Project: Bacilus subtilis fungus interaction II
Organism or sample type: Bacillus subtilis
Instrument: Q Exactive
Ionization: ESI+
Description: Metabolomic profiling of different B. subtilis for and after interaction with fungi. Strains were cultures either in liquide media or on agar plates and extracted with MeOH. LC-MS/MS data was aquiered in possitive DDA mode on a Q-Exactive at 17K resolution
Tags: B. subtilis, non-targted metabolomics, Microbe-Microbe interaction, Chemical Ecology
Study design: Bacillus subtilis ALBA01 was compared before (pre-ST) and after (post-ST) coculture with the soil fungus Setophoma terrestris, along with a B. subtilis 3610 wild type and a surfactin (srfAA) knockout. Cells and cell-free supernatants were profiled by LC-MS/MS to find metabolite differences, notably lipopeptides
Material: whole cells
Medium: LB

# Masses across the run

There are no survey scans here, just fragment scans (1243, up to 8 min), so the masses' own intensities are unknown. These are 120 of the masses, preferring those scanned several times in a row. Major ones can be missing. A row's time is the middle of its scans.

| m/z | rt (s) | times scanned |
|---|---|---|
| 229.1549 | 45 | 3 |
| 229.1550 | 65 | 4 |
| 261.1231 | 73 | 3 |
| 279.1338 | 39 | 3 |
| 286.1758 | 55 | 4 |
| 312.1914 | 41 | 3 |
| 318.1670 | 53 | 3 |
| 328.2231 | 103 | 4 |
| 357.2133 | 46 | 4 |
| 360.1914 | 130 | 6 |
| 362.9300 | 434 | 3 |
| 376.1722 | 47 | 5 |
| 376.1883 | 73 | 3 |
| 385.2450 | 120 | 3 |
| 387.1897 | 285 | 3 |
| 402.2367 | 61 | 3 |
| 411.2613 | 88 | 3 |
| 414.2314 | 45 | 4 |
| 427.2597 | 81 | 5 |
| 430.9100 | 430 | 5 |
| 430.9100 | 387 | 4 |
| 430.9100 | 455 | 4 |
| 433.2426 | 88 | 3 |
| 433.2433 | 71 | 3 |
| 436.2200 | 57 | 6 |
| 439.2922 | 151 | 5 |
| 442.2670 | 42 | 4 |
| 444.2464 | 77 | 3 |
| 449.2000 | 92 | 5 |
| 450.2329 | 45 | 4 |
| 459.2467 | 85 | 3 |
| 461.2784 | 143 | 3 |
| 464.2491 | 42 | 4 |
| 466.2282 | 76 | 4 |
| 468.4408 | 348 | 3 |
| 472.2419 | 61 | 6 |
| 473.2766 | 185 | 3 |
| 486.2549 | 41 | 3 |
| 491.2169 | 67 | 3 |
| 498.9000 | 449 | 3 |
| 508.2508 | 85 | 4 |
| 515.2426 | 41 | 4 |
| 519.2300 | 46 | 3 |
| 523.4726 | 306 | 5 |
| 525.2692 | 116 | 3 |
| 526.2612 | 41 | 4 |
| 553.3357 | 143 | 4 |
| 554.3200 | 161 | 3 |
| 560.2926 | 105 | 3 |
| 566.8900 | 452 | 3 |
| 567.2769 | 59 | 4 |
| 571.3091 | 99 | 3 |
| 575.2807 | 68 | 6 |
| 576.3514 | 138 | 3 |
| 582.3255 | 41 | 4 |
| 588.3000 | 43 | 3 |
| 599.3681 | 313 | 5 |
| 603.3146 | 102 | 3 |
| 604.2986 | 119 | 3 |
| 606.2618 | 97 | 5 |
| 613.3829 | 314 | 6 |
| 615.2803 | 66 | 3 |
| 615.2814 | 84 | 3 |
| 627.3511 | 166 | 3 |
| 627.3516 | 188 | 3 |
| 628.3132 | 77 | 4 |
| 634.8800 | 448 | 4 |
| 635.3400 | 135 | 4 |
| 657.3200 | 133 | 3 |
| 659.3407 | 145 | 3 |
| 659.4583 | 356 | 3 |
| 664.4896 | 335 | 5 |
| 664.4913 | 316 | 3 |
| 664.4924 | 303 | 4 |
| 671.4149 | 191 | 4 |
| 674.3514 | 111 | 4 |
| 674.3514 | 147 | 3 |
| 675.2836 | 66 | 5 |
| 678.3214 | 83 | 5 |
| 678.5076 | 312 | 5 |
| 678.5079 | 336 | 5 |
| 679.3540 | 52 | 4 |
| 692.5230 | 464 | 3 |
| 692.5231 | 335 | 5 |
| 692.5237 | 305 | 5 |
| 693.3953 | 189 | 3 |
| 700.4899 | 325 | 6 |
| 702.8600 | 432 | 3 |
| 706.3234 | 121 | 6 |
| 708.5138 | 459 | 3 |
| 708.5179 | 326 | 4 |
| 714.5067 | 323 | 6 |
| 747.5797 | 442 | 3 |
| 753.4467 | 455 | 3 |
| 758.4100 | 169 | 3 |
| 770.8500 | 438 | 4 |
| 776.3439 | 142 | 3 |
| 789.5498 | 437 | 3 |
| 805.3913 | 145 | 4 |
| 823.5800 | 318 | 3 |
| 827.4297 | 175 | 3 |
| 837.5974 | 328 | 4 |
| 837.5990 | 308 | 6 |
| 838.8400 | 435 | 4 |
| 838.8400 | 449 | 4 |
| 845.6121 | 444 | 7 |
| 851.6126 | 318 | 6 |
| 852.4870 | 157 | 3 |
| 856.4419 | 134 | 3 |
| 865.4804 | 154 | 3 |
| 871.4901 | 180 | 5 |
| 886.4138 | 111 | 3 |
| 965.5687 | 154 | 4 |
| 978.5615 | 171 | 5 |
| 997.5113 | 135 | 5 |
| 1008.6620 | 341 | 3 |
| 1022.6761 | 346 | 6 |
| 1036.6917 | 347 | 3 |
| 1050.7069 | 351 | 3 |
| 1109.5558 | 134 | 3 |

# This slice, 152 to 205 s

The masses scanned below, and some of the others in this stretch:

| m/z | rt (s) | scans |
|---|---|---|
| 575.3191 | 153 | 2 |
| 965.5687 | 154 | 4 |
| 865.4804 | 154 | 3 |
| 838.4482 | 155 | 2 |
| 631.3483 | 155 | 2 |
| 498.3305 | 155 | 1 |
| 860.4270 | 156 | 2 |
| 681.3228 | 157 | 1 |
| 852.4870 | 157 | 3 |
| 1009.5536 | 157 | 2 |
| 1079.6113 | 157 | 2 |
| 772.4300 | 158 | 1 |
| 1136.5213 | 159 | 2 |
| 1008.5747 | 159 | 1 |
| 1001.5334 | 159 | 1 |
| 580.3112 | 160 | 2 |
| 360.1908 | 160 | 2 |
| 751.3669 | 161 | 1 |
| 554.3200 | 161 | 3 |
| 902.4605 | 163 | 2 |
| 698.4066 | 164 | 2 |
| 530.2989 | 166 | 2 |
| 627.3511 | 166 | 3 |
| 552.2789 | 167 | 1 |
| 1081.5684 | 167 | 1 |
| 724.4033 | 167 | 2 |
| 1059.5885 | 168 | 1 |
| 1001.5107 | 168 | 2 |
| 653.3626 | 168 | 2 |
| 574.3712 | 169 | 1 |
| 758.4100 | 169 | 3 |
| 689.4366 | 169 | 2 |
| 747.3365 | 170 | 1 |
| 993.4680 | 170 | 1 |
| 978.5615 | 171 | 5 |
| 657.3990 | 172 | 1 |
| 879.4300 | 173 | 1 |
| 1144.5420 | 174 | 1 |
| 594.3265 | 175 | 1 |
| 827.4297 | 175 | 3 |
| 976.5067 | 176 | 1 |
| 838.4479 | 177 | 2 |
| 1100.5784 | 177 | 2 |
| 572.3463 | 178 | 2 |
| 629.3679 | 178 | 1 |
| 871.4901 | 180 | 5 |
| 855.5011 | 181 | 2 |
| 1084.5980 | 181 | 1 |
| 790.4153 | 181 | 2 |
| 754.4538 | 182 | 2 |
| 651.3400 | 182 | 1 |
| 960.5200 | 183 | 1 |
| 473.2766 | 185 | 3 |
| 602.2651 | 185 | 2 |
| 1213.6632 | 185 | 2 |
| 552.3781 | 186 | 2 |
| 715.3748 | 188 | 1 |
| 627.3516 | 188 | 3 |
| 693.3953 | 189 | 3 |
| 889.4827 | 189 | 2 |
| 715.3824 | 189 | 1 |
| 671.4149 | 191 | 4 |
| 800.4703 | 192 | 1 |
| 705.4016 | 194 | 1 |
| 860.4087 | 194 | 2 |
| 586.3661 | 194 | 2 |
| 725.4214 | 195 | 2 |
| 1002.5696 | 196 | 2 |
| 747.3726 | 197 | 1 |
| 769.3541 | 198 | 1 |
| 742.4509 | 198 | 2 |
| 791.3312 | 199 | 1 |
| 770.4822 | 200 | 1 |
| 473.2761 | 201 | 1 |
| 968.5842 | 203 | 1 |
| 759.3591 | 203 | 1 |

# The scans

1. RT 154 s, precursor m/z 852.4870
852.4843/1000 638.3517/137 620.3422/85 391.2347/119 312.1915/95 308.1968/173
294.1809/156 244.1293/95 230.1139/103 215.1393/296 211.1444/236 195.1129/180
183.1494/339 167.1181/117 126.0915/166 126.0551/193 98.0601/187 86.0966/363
Small ions: 167.1181 C9H15N2O+, 126.0915 C7H12NO+, 126.0551 C6H8NO2+, 98.0601 C5H8NO+, 86.0966 C5H12N+. Often a marker: 86.0966 (leucine or isoleucine immonium); isomers are possible.

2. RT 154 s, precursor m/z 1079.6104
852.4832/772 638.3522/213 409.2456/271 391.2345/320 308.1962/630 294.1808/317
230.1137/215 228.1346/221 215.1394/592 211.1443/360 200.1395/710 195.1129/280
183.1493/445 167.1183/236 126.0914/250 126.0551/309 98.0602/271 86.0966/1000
Tentatively CCC(C)C(NC(=O)C(N)CC(N)=O)C(=O)N1CCCC1C(=O)N1CCCC1C(=O)NC(CC(C)C)C(=O)NC(C(=O)NC(CCC(N)=O)C(=O)NC(C(=O)N1CCCC1C(=O)NC(C(=O)O)C(C)C)C(C)O)C(C)O or a related isomer (C49H82N12O15, [M+H]+).
Ranked candidates for C49H82N12O15 [M+H]+:
  CCC(C)C(NC(=O)C(N)CC(N)=O)C(=O)N1CCCC1C(=O)N1CCCC1C(=O)NC(CC(C)C)C(=O)NC(C(=O)NC(CCC(N)=O)C(=O)NC(C(=O)N1CCCC1C(=O)NC(C(=O)O)C(C)C)C(C)O)C(C)O, p=0.29
  something else, p=0.71
Fragment ions:
  86.0966 C5H12N+
  98.0602 C5H8NO+
  126.0551 C6H8NO2+
  126.0914 C7H12NO+
  167.1183 C9H15N2O+
  183.1493 C10H19N2O+
  195.1129 C10H15N2O2+
  200.1395 C9H18N3O2+
  211.1443 C11H19N2O2+
  215.1394 C10H19N2O3+
  228.1346 C10H18N3O3+
  230.1137 C9H16N3O4+
  294.1808 C15H24N3O3+

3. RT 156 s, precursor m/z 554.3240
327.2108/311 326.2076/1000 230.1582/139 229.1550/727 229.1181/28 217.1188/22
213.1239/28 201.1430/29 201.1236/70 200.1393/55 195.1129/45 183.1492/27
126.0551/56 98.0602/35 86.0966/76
Small ions: 126.0551 C6H8NO2+, 86.0966 C5H12N+.

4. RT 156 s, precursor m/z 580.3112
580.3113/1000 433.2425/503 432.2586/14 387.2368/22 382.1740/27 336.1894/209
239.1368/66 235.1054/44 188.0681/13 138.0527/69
[M+Na]+ of C29H43N5O6; probably CC(C)C(N)C(=O)NC(C(=O)N1CCCC1C(=O)N1CCCC1C(=O)NC(Cc1ccccc1)C(=O)O)C(C)C or a near isomer.
Fragment ions:
  138.0527 C5H9NNaO2+
  235.1054 C10H16N2NaO3+
  239.1368 C10H20N2NaO3+
  387.2368 C19H32N4NaO3+
  433.2425 C20H34N4NaO5+
  580.3113 C29H43N5NaO6+ (precursor)

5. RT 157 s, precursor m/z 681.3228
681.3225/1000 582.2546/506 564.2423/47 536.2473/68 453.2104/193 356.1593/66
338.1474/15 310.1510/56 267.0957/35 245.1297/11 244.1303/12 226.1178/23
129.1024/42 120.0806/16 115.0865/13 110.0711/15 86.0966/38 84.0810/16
Ion C32H46N6NaO9+, likely [M+Na]+ of C32H46N6O9; structure open. This scan alone may not settle the call.
Fragment ions:
  86.0966 C5H12N+
  129.1024 C6H13N2O+
  267.0957 C10H16N2NaO5+
  356.1593 C17H23N3NaO4+
  536.2473 C26H35N5NaO6+
  564.2423 C27H35N5NaO7+
  681.3225 C32H46N6NaO9+ (precursor)

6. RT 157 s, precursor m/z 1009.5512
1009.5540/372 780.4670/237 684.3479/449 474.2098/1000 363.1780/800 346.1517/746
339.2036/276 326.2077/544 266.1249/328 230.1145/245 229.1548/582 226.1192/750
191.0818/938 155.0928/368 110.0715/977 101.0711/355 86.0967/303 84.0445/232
Small ions: 155.0928 C6H11N4O+, 110.0715 C5H8N3+, 101.0711 C4H9N2O+, 86.0967 C5H12N+, 84.0445 C4H6NO+. Often a marker: 110.0715 (histidine immonium), 86.0967 (leucine or isoleucine immonium), 84.0445 (glutamate or glutamine fragment); isomers are possible.

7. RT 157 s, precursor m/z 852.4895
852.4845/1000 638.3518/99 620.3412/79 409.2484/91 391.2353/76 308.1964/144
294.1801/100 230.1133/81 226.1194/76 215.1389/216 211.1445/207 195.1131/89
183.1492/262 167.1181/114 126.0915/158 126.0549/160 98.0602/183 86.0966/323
Small ions: 167.1181 C9H15N2O+, 126.0915 C7H12NO+, 126.0549 C6H8NO2+, 98.0602 C5H8NO+, 86.0966 C5H12N+. Often a marker: 86.0966 (leucine or isoleucine immonium); isomers are possible.

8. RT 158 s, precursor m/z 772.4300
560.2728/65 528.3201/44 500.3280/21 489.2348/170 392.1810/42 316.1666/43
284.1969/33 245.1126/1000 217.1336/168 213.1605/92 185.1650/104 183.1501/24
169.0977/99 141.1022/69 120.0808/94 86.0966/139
Small ions: 169.0977 C8H13N2O2+, 141.1022 C7H13N2O+, 120.0808 C8H10N+, 86.0966 C5H12N+.

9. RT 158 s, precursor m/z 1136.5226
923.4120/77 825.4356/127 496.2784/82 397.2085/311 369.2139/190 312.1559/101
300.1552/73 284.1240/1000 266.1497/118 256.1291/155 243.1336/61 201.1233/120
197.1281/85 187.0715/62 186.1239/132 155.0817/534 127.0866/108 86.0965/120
Small ions: 155.0817 C7H11N2O2+, 127.0866 C6H11N2O+, 86.0965 C5H12N+.

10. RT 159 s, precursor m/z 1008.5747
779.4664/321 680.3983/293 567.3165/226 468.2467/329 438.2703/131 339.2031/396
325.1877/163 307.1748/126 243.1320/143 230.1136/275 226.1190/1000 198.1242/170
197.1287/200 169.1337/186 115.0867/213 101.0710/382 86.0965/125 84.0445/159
Tentatively CCC(C)C(NC(=O)C(CCC(=O)O)NC(=O)C(CC(C)C)NC(=O)C(CCC(N)=O)NC(=O)C1CCCN1C(=O)C(N)C(C)C)C(=O)NC(C(=O)N1CCCC1C(=O)NC(CC(N)=O)C(=O)O)C(C)C or a related isomer (C46H77N11O14, [M+H]+).
Ranked candidates for C46H77N11O14 [M+H]+:
  CCC(C)C(NC(=O)C(CCC(=O)O)NC(=O)C(CC(C)C)NC(=O)C(CCC(N)=O)NC(=O)C1CCCN1C(=O)C(N)C(C)C)C(=O)NC(C(=O)N1CCCC1C(=O)NC(CC(N)=O)C(=O)O)C(C)C, p=0.24
  something else, p=0.76
Fragment ions:
  84.0445 C4H6NO+
  86.0965 C5H12N+
  101.0710 C4H9N2O+
  115.0867 C5H11N2O+
  169.1337 C9H17N2O+
  197.1287 C10H17N2O2+
  198.1242 C9H16N3O2+
  226.1190 C10H16N3O3+
  230.1136 C9H16N3O4+

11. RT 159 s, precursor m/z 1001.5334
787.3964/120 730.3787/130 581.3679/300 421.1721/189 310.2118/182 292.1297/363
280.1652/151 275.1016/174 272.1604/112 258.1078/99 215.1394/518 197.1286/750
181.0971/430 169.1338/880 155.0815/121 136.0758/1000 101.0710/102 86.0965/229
Ion C47H73N10O14+, likely [M+H]+ of C47H72N10O14; structure open. Likely class: Carboxylic acids and derivatives.
Ranked candidates for C47H72N10O14 [M+H]+:
  CC(C)CC(NC(=O)C(NC(=O)C1CCCN1C(=O)C(CCC(=O)O)NC(=O)C(CCC(N)=O)NC(=O)C(N)Cc1ccc(O)cc1)C(C)C)C(=O)NCC(=O)N1CCCC1C(=O)NC(C(=O)O)C(C)C, p=0.43
  something else, p=0.57
Fragment ions:
  86.0965 C5H12N+
  101.0710 C4H9N2O+
  136.0758 C8H10NO+
  155.0815 C7H11N2O2+
  169.1338 C9H17N2O+
  181.0971 C9H13N2O2+
  197.1286 C10H17N2O2+
  215.1394 C10H19N2O3+
  272.1604 C12H22N3O4+
  275.1016 C12H13N5O3+•
  280.1652 C14H22N3O3+
  292.1297 C14H18N3O4+

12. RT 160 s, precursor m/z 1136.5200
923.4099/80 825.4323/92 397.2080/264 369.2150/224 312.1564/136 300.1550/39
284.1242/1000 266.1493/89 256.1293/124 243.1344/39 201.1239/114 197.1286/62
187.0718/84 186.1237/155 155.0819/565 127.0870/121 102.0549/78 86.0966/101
Small ions: 155.0819 C7H11N2O2+, 127.0870 C6H11N2O+, 102.0549 C4H8NO2+, 86.0966 C5H12N+.

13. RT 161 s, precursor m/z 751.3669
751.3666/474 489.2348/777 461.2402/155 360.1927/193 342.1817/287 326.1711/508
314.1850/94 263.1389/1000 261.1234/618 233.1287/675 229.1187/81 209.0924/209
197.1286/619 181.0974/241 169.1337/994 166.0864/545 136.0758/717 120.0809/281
[M+H]+ of C38H50N6O10; probably CC(C)C(NC(=O)C1CCCN1C(=O)C(N)Cc1ccc(O)cc1)C(=O)NC(CCC(=O)O)C(=O)N1CCCC1C(=O)NC(Cc1ccccc1)C(=O)O or a near isomer.
Fragment ions:
  120.0809 C8H10N+
  136.0758 C8H10NO+
  166.0864 C9H12NO2+
  169.1337 C9H17N2O+
  181.0974 C9H13N2O2+
  197.1286 C10H17N2O2+
  209.0924 C10H13N2O3+
  229.1187 C10H17N2O4+
  233.1287 C13H17N2O2+
  261.1234 C14H17N2O3+
  263.1389 C14H19N2O3+
  326.1711 C15H24N3O5+
  342.1817 C19H24N3O3+
  360.1927 C19H26N3O4+
  489.2348 C24H33N4O7+
  751.3666 C38H51N6O10+ (precursor)

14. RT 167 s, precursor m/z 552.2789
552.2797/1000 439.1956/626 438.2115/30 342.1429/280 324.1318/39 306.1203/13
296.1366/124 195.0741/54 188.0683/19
Tentatively CC(C)CC(NC(=O)C1CCCN1C(=O)C(Cc1ccccc1)NC(=O)C1CCCN1C(=O)CN)C(=O)O or a related isomer (C27H39N5O6, [M+Na]+). Likely class: Polypeptides.
Fragment ions:
  195.0741 C7H12N2NaO3+
  342.1429 C16H21N3NaO4+
  438.2115 C21H29N5NaO4+
  439.1956 C21H28N4NaO5+
  552.2797 C27H39N5NaO6+ (precursor)

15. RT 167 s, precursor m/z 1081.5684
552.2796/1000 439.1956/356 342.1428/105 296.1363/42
Elutes with scan 14, and together they fit one molecule, C27H39N5O6, as [M+Na]+ there and [2M+Na]+ here. So this ion is probably C54H78N10NaO12+.

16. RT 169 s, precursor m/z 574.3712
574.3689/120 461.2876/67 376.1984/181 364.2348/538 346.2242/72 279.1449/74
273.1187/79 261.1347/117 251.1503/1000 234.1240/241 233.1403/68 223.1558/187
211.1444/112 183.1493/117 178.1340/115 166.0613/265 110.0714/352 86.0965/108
Ion C29H48N7O5+, likely [M+H]+ of C29H47N7O5; structure open. Likely class: Carboxylic acids and derivatives.
Fragment ions:
  86.0965 C5H12N+
  110.0714 C5H8N3+
  166.0613 C7H8N3O2+
  178.1340 C10H16N3+
  183.1493 C10H19N2O+
  211.1444 C11H19N2O2+
  223.1558 C11H19N4O+
  233.1403 C12H17N4O+
  234.1240 C12H16N3O2+
  251.1503 C12H19N4O2+
  261.1347 C13H17N4O2+
  279.1449 C13H19N4O3+
  346.2242 C18H28N5O2+
  364.2348 C18H30N5O3+
  376.1984 C18H26N5O4+
  461.2876 C23H37N6O4+
  574.3689 C29H48N7O5+ (precursor)

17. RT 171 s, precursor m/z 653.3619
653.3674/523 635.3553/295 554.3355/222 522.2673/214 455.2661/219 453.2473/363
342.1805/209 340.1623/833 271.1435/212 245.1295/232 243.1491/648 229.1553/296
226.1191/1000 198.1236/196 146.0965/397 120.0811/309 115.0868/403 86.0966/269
Small ions: 146.0965 C10H12N+, 120.0811 C8H10N+, 115.0868 C5H11N2O+, 86.0966 C5H12N+. Often a marker: 120.0811 (phenylalanine immonium), 86.0966 (leucine or isoleucine immonium); isomers are possible.

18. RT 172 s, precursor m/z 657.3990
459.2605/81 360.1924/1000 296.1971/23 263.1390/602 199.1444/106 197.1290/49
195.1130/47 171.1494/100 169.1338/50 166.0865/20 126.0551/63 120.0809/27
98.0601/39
[M+H]+ of C34H52N6O7; probably CC(C)C(N)C(=O)NC(C(=O)NC(C(=O)N1CCCC1C(=O)N1CCCC1C(=O)NC(Cc1ccccc1)C(=O)O)C(C)C)C(C)C or a near isomer. Likely class: Polypeptides.
Fragment ions:
  126.0551 C6H8NO2+
  169.1338 C9H17N2O+
  171.1494 C9H19N2O+
  195.1130 C10H15N2O2+
  197.1290 C10H17N2O2+
  199.1444 C10H19N2O2+
  263.1390 C14H19N2O3+
  360.1924 C19H26N3O4+
  459.2605 C24H35N4O5+

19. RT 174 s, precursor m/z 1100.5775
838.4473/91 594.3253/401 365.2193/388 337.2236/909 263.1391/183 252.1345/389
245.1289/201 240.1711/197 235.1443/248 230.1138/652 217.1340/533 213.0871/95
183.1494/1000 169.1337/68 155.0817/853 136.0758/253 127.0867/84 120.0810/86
Tentatively CCC(C)C(NC(=O)C1CCCN1C(=O)CNC(=O)C1CCCN1C(=O)C(Cc1ccccc1)NC(=O)C1CCCN1C(=O)C(Cc1ccc(O)cc1)NC(=O)C(N)C(C)C)C(=O)N1CCCC1C(=O)NC(CC(N)=O)C(=O)O or a related isomer (C55H77N11O13, [M+H]+). Likely class: Carboxylic acids and derivatives.
Ranked candidates for C55H77N11O13 [M+H]+:
  CCC(C)C(NC(=O)C1CCCN1C(=O)CNC(=O)C1CCCN1C(=O)C(Cc1ccccc1)NC(=O)C1CCCN1C(=O)C(Cc1ccc(O)cc1)NC(=O)C(N)C(C)C)C(=O)N1CCCC1C(=O)NC(CC(N)=O)C(=O)O, p=0.20
  something else, p=0.80
Fragment ions:
  120.0810 C8H10N+
  127.0867 C6H11N2O+
  136.0758 C8H10NO+
  155.0817 C7H11N2O2+
  169.1337 C9H17N2O+
  183.1494 C10H19N2O+
  213.0871 C9H13N2O4+
  217.1340 C13H17N2O+
  230.1138 C9H16N3O4+
  235.1443 C13H19N2O2+
  240.1711 C12H22N3O2+
  245.1289 C14H17N2O2+
  252.1345 C12H18N3O3+
  263.1391 C14H19N2O3+

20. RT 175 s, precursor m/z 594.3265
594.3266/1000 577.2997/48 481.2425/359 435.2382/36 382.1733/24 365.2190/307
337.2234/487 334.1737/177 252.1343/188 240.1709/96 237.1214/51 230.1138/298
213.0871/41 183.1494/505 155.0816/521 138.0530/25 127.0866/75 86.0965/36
Tentatively CCC(C)C(NC(=O)C1CCCN1C(=O)CNC(=O)C1CCCN1)C(=O)N1CCCC1C(=O)NC(CC(N)=O)C(=O)O or a related isomer (C27H43N7O8, [M+H]+).
Fragment ions:
  86.0965 C5H12N+
  127.0866 C6H11N2O+
  155.0816 C7H11N2O2+
  183.1494 C10H19N2O+
  213.0871 C9H13N2O4+
  230.1138 C9H16N3O4+
  240.1709 C12H22N3O2+
  252.1343 C12H18N3O3+
  365.2190 C18H29N4O4+
  382.1733 C16H24N5O6+
  577.2997 C27H41N6O8+ (loss of NH3)
  594.3266 C27H44N7O8+ (precursor)

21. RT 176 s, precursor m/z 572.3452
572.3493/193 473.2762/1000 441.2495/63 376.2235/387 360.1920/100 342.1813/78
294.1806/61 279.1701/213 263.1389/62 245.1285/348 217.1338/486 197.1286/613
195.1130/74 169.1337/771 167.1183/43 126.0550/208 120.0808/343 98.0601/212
Tentatively CC(C)CC(NC(=O)C(Cc1ccccc1)NC(=O)C1CCCN1C(=O)C1CCCN1C(=O)C(N)C(C)C)C(=O)O or a related isomer (C30H45N5O6, [M+H]+).
Fragment ions:
  98.0601 C5H8NO+
  120.0808 C8H10N+
  126.0550 C6H8NO2+
  167.1183 C9H15N2O+
  169.1337 C9H17N2O+
  195.1130 C10H15N2O2+
  197.1286 C10H17N2O2+
  217.1338 C13H17N2O+
  245.1285 C14H17N2O2+
  263.1389 C14H19N2O3+
  279.1701 C15H23N2O3+
  294.1806 C15H24N3O3+
  342.1813 C19H24N3O3+
  360.1920 C19H26N3O4+
  376.2235 C20H30N3O4+
  441.2495 C24H33N4O4+
  473.2762 C25H37N4O5+ (loss of C5H9NO)
  572.3493 C30H46N5O6+ (precursor)

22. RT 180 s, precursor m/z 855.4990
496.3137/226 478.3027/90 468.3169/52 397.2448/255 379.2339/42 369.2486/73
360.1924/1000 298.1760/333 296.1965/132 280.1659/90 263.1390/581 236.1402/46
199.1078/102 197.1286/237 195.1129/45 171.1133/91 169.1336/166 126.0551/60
Tentatively CC(C)C(NC(=O)C(NC(=O)C1CCCN1C(=O)C(N)C(C)O)C(C)C)C(=O)NC(C(=O)N1CCCC1C(=O)N1CCCC1C(=O)NC(Cc1ccccc1)C(=O)O)C(C)C or a related isomer (C43H66N8O10, [M+H]+). Likely class: Polypeptides.
Fragment ions:
  126.0551 C6H8NO2+
  169.1336 C9H17N2O+
  171.1133 C8H15N2O2+
  195.1129 C10H15N2O2+
  197.1286 C10H17N2O2+
  199.1078 C9H15N2O3+
  236.1402 C12H18N3O2+
  263.1390 C14H19N2O3+
  280.1659 C14H22N3O3+
  296.1965 C15H26N3O3+
  298.1760 C14H24N3O4+
  369.2486 C17H37O8+

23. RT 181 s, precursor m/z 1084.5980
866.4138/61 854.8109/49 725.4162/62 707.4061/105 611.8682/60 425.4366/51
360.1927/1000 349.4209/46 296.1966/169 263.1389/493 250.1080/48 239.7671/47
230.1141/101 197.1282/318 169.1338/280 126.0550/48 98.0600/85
Small ions: 169.1338 C9H17N2O+, 98.0600 C5H8NO+.

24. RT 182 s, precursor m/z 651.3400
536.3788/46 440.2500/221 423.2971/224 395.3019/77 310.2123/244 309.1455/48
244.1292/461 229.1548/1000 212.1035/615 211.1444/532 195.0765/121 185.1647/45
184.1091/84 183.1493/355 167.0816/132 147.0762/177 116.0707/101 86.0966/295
Small ions: 167.0816 C8H11N2O2+, 147.0762 C5H11N2O3+, 116.0707 C5H10NO2+, 86.0966 C5H12N+. Often a marker: 86.0966 (leucine or isoleucine immonium); isomers are possible.

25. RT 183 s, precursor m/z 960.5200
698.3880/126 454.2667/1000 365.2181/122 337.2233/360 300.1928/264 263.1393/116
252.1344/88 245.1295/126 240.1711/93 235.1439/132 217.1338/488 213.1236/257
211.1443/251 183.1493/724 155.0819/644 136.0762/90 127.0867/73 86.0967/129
Ion C49H70N9O11+, likely [M+H]+ of C49H69N9O11; structure open. Likely class: Carboxylic acids and derivatives.
Fragment ions:
  86.0967 C5H12N+
  127.0867 C6H11N2O+
  136.0762 C8H10NO+
  155.0819 C7H11N2O2+
  183.1493 C10H19N2O+
  211.1443 C11H19N2O2+
  213.1236 C10H17N2O3+
  217.1338 C13H17N2O+
  235.1439 C13H19N2O2+
  240.1711 C12H22N3O2+
  245.1295 C14H17N2O2+
  252.1344 C12H18N3O3+
  263.1393 C14H19N2O3+
  698.3880 C35H52N7O8+

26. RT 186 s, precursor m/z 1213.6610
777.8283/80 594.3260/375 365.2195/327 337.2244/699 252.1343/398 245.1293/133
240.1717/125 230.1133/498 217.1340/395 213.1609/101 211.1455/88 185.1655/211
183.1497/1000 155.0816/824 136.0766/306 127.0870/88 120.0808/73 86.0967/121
Tentatively CCC(C)C(NC(=O)C1CCCN1C(=O)CNC(=O)C1CCCN1C(=O)C(Cc1ccccc1)NC(=O)C1CCCN1C(=O)C(Cc1ccc(O)cc1)NC(=O)C(NC(=O)C(N)CC(C)C)C(C)C)C(=O)N1CCCC1C(=O)NC(CC(N)=O)C(=O)O or a related isomer (C61H88N12O14, [M+H]+).
Ranked candidates for C61H88N12O14 [M+H]+:
  CCC(C)C(NC(=O)C1CCCN1C(=O)CNC(=O)C1CCCN1C(=O)C(Cc1ccccc1)NC(=O)C1CCCN1C(=O)C(Cc1ccc(O)cc1)NC(=O)C(NC(=O)C(N)CC(C)C)C(C)C)C(=O)N1CCCC1C(=O)NC(CC(N)=O)C(=O)O, p=0.29
  something else, p=0.71
Fragment ions:
  86.0967 C5H12N+
  120.0808 C8H10N+
  127.0870 C6H11N2O+
  136.0766 C8H10NO+
  155.0816 C7H11N2O2+
  183.1497 C10H19N2O+
  185.1655 C10H21N2O+
  213.1609 C11H21N2O2+
  217.1340 C13H17N2O+
  230.1133 C9H16N3O4+
  240.1717 C12H22N3O2+
  245.1293 C14H17N2O2+
  252.1343 C12H18N3O3+
  337.2244 C17H29N4O3+

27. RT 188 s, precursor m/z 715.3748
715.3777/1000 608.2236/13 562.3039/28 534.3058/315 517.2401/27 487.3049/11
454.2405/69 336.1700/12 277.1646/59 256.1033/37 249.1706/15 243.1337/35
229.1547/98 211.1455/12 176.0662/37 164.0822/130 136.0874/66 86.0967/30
Small ions: 136.0874 C7H10N3+, 86.0967 C5H12N+.

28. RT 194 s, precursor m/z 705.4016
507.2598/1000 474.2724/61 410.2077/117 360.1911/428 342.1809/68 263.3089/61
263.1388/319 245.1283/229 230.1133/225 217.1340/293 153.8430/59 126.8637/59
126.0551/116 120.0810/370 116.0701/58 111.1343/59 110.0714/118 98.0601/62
Ion C38H53N6O7+, likely [M+H]+ of C38H52N6O7; structure open.
Fragment ions:
  98.0601 C5H8NO+
  110.0714 C5H8N3+
  116.0701 C5H10NO2+
  120.0810 C8H10N+
  126.0551 C6H8NO2+
  217.1340 C13H17N2O+
  230.1133 C9H16N3O4+
  245.1283 C14H17N2O2+
  263.1388 C14H19N2O3+
  342.1809 C19H24N3O3+
  410.2077 C23H28N3O4+
  474.2724 C24H36N5O5+
  507.2598 C28H35N4O5+

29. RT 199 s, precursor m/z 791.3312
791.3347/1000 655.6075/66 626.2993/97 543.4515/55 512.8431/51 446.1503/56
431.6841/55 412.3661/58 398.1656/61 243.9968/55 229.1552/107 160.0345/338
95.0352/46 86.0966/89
Small ions: 95.0352 C3H3N4+, 86.0966 C5H12N+. Often a marker: 86.0966 (leucine or isoleucine immonium); isomers are possible.

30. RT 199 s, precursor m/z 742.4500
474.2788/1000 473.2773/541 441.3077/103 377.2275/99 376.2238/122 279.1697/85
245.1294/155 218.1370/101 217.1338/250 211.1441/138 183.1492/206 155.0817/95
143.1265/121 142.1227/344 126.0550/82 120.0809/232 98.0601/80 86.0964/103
Ion C38H60N7O8+, likely [M+H]+ of C38H59N7O8; structure open. This scan alone may not settle the call.
Ranked candidates for C38H59N7O8 [M+H]+:
  CCC(C)C(NC(=O)C(NC(=O)C1CCCN1C(=O)C(Cc1ccccc1)NC(=O)C1CCCN1C(=O)CN)C(C)CC)C(=O)NC(C(=O)O)C(C)C, p=0.39
  CCC(C)C(NC(=O)C1CCCN1C(=O)C(Cc1ccccc1)NC(=O)C1CCCN1C(=O)CN)C(=O)NC(CC(C)C)C(=O)NC(C(=O)O)C(C)C, p=0.10
  something else, p=0.51
Fragment ions:
  86.0964 C5H12N+
  98.0601 C5H8NO+
  120.0809 C8H10N+
  126.0550 C6H8NO2+
  142.1227 C8H16NO+
  155.0817 C7H11N2O2+
  183.1492 C10H19N2O+
  211.1441 C11H19N2O2+
  217.1338 C13H17N2O+
  245.1294 C14H17N2O2+
  441.3077 C22H41N4O5+
  473.2773 C25H37N4O5+

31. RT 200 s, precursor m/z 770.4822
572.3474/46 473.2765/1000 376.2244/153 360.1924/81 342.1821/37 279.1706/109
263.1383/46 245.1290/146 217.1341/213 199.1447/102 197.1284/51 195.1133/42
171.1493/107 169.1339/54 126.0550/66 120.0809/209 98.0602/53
Ion C40H64N7O8+, likely [M+H]+ of C40H63N7O8; structure open.
Ranked candidates for C40H63N7O8 [M+H]+:
  CC(C)CC(NC(=O)C(Cc1ccccc1)NC(=O)C1CCCN1C(=O)C1CCCN1C(=O)C(NC(=O)C(NC(=O)C(N)C(C)C)C(C)C)C(C)C)C(=O)O (in silico), p=0.14
  something else, p=0.86
Fragment ions:
  98.0602 C5H8NO+
  120.0809 C8H10N+
  126.0550 C6H8NO2+
  169.1339 C9H17N2O+
  171.1493 C9H19N2O+
  195.1133 C10H15N2O2+
  197.1284 C10H17N2O2+
  199.1447 C10H19N2O2+
  217.1341 C13H17N2O+
  245.1290 C14H17N2O2+
  279.1706 C15H23N2O3+
  473.2765 C25H37N4O5+

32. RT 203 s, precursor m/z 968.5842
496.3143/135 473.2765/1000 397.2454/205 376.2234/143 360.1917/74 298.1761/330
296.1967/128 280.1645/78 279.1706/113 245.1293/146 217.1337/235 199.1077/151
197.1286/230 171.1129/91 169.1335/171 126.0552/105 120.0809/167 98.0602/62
Tentatively CC(C)CC(NC(=O)C(Cc1ccccc1)NC(=O)C1CCCN1C(=O)C1CCCN1C(=O)C(NC(=O)C(NC(=O)C(NC(=O)C1CCCN1C(=O)C(N)C(C)O)C(C)C)C(C)C)C(C)C)C(=O)O or a related isomer (C49H77N9O11, [M+H]+). Likely class: Polypeptides.
Ranked candidates for C49H77N9O11 [M+H]+:
  CC(C)CC(NC(=O)C(Cc1ccccc1)NC(=O)C1CCCN1C(=O)C1CCCN1C(=O)C(NC(=O)C(NC(=O)C(NC(=O)C1CCCN1C(=O)C(N)C(C)O)C(C)C)C(C)C)C(C)C)C(=O)O, p=0.29
  something else, p=0.71
Fragment ions:
  98.0602 C5H8NO+
  120.0809 C8H10N+
  126.0552 C6H8NO2+
  169.1335 C9H17N2O+
  171.1129 C8H15N2O2+
  197.1286 C10H17N2O2+
  199.1077 C9H15N2O3+
  217.1337 C13H17N2O+
  245.1293 C14H17N2O2+
  279.1706 C15H23N2O3+
  296.1967 C15H26N3O3+
  298.1761 C14H24N3O4+
  360.1917 C19H26N3O4+
  376.2234 C20H30N3O4+

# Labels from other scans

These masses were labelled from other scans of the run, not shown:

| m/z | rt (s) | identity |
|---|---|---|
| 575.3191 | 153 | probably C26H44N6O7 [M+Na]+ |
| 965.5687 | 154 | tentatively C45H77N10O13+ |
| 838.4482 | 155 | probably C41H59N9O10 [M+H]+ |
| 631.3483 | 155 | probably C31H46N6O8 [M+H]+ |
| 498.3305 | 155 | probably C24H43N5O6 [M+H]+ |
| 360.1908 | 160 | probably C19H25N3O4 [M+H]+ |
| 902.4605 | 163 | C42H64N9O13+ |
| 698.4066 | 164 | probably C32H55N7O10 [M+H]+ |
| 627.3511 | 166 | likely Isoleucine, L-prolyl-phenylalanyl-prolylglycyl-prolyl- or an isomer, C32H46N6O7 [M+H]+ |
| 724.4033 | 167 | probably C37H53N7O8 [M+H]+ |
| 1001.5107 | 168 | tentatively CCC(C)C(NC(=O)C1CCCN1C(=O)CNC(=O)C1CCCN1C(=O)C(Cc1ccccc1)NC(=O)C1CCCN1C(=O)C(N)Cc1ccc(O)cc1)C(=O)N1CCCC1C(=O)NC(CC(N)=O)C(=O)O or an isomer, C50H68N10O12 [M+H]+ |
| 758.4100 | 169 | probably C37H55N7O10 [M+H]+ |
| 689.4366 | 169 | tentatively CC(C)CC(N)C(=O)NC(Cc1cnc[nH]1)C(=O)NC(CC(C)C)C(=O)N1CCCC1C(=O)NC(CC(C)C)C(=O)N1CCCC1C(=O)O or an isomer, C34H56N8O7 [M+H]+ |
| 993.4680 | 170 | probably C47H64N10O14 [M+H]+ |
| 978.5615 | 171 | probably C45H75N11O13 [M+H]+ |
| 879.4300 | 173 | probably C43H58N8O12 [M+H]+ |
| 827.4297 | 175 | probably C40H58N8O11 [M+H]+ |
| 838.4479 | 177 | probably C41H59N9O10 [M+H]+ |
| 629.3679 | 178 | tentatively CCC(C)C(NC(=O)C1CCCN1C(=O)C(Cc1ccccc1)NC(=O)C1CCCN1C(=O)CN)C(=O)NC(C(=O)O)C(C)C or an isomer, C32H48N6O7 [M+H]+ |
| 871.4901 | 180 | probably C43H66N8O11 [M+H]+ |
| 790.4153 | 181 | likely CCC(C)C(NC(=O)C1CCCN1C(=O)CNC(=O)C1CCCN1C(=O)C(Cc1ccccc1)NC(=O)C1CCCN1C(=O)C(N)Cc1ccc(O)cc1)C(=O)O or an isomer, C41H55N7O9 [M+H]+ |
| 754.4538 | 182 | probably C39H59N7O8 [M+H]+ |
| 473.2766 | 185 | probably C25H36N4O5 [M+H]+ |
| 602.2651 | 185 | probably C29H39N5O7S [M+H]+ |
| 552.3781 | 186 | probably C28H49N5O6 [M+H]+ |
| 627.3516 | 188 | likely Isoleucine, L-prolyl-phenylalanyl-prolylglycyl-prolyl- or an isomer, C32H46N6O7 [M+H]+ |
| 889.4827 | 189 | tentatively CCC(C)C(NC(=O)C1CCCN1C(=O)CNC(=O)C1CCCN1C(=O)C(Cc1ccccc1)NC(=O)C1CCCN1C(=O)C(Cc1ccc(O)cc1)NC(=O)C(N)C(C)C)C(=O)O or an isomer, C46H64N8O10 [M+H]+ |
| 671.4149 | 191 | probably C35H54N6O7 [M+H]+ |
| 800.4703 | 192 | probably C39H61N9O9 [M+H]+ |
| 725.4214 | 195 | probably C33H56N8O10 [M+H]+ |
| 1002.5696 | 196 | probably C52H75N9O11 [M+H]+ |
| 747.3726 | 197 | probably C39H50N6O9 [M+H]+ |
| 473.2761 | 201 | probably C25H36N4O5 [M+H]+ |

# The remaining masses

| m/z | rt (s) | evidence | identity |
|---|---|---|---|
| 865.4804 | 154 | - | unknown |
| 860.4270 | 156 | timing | probably [M+Na]+ of the molecule that gives 838.4482 (C41H59N9O10) |
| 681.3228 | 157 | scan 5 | probably C32H46N6O9 [M+Na]+ |
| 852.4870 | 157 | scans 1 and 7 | unknown |
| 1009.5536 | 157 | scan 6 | unknown |
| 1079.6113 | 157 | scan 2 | tentatively CCC(C)C(NC(=O)C(N)CC(N)=O)C(=O)N1CCCC1C(=O)N1CCCC1C(=O)NC(CC(C)C)C(=O)NC(C(=O)NC(CCC(N)=O)C(=O)NC(C(=O)N1CCCC1C(=O)NC(C(=O)O)C(C)C)C(C)O)C(C)O or an isomer, C49H82N12O15 [M+H]+ |
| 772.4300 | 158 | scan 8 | unknown |
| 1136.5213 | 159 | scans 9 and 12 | unknown |
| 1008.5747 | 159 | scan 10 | tentatively CCC(C)C(NC(=O)C(CCC(=O)O)NC(=O)C(CC(C)C)NC(=O)C(CCC(N)=O)NC(=O)C1CCCN1C(=O)C(N)C(C)C)C(=O)NC(C(=O)N1CCCC1C(=O)NC(CC(N)=O)C(=O)O)C(C)C or an isomer, C46H77N11O14 [M+H]+ |
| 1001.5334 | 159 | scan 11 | probably C47H72N10O14 [M+H]+ |
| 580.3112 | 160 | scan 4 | likely CC(C)C(N)C(=O)NC(C(=O)N1CCCC1C(=O)N1CCCC1C(=O)NC(Cc1ccccc1)C(=O)O)C(C)C or an isomer, C29H43N5O6 [M+Na]+ |
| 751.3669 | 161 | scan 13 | likely CC(C)C(NC(=O)C1CCCN1C(=O)C(N)Cc1ccc(O)cc1)C(=O)NC(CCC(=O)O)C(=O)N1CCCC1C(=O)NC(Cc1ccccc1)C(=O)O or an isomer, C38H50N6O10 [M+H]+ |
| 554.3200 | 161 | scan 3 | unknown |
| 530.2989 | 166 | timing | probably [M+H]+ of the molecule that gives 552.2789 (C27H39N5O6) |
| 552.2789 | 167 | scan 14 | tentatively CC(C)CC(NC(=O)C1CCCN1C(=O)C(Cc1ccccc1)NC(=O)C1CCCN1C(=O)CN)C(=O)O or an isomer, C27H39N5O6 [M+Na]+ |
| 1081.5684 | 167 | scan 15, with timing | probably [2M+Na]+ of the molecule that gives 552.2789 (C27H39N5O6) |
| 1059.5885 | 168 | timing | probably [2M+H]+ of the molecule that gives 552.2789 (C27H39N5O6) |
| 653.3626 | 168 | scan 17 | unknown |
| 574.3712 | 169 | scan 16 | probably C29H47N7O5 [M+H]+ |
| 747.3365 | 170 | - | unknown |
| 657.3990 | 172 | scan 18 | likely CC(C)C(N)C(=O)NC(C(=O)NC(C(=O)N1CCCC1C(=O)N1CCCC1C(=O)NC(Cc1ccccc1)C(=O)O)C(C)C)C(C)C or an isomer, C34H52N6O7 [M+H]+ |
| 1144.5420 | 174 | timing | probably [M+2Na-H]+ of the molecule that gives 1100.5784 (C55H77N11O13) |
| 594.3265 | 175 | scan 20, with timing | tentatively CCC(C)C(NC(=O)C1CCCN1C(=O)CNC(=O)C1CCCN1)C(=O)N1CCCC1C(=O)NC(CC(N)=O)C(=O)O or an isomer, C27H43N7O8 [M+H]+, though it may just be [M+Na]+ of the molecule that gives 572.3463 (C30H45N5O6) |
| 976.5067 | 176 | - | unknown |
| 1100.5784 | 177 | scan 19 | tentatively CCC(C)C(NC(=O)C1CCCN1C(=O)CNC(=O)C1CCCN1C(=O)C(Cc1ccccc1)NC(=O)C1CCCN1C(=O)C(Cc1ccc(O)cc1)NC(=O)C(N)C(C)C)C(=O)N1CCCC1C(=O)NC(CC(N)=O)C(=O)O or an isomer, C55H77N11O13 [M+H]+ |
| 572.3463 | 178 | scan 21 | tentatively CC(C)CC(NC(=O)C(Cc1ccccc1)NC(=O)C1CCCN1C(=O)C1CCCN1C(=O)C(N)C(C)C)C(=O)O or an isomer, C30H45N5O6 [M+H]+ |
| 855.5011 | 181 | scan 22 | tentatively CC(C)C(NC(=O)C(NC(=O)C1CCCN1C(=O)C(N)C(C)O)C(C)C)C(=O)NC(C(=O)N1CCCC1C(=O)N1CCCC1C(=O)NC(Cc1ccccc1)C(=O)O)C(C)C or an isomer, C43H66N8O10 [M+H]+ |
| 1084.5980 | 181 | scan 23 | unknown |
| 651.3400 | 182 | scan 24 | unknown |
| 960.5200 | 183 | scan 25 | probably C49H69N9O11 [M+H]+ |
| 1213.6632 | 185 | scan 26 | tentatively CCC(C)C(NC(=O)C1CCCN1C(=O)CNC(=O)C1CCCN1C(=O)C(Cc1ccccc1)NC(=O)C1CCCN1C(=O)C(Cc1ccc(O)cc1)NC(=O)C(NC(=O)C(N)CC(C)C)C(C)C)C(=O)N1CCCC1C(=O)NC(CC(N)=O)C(=O)O or an isomer, C61H88N12O14 [M+H]+ |
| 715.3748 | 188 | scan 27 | unknown |
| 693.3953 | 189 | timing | probably [M+Na]+ of the molecule that gives 671.4149 (C35H54N6O7) |
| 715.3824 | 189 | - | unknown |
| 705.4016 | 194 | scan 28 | probably C38H52N6O7 [M+H]+ |
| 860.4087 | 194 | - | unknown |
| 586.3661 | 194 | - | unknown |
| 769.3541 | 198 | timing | probably [M+Na]+ of the molecule that gives 747.3726 (C39H50N6O9) |
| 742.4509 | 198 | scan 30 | probably C38H59N7O8 [M+H]+ |
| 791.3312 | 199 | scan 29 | unknown |
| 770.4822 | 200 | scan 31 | probably C40H63N7O8 [M+H]+ |
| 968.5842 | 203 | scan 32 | tentatively CC(C)CC(NC(=O)C(Cc1ccccc1)NC(=O)C1CCCN1C(=O)C1CCCN1C(=O)C(NC(=O)C(NC(=O)C(NC(=O)C1CCCN1C(=O)C(N)C(C)O)C(C)C)C(C)C)C(C)C)C(=O)O or an isomer, C49H77N9O11 [M+H]+ |
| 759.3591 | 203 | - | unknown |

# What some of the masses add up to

- At 155 s, 2 masses probably come from one molecule, C41H59N9O10: 838.4482 [M+H]+ and 860.4270 [M+Na]+.
- At 167 s, 4 masses probably come from one molecule, tentatively CC(C)CC(NC(=O)C1CCCN1C(=O)C(Cc1ccccc1)NC(=O)C1CCCN1C(=O)CN)C(=O)O or an isomer (C27H39N5O6): 552.2789 [M+Na]+, 530.2989 [M+H]+, 1059.5885 [2M+H]+ and 1081.5684 [2M+Na]+.
- At 177 s, 2 masses probably come from one molecule, tentatively CCC(C)C(NC(=O)C1CCCN1C(=O)CNC(=O)C1CCCN1C(=O)C(Cc1ccccc1)NC(=O)C1CCCN1C(=O)C(Cc1ccc(O)cc1)NC(=O)C(N)C(C)C)C(=O)N1CCCC1C(=O)NC(CC(N)=O)C(=O)O or an isomer (C55H77N11O13): 1100.5784 [M+H]+ and 1144.5420 [M+2Na-H]+.
- At 191 s, 2 masses probably come from one molecule, C35H54N6O7: 671.4149 [M+H]+ and 693.3953 [M+Na]+.
- At 197 s, 2 masses probably come from one molecule, C39H50N6O9: 747.3726 [M+H]+ and 769.3541 [M+Na]+.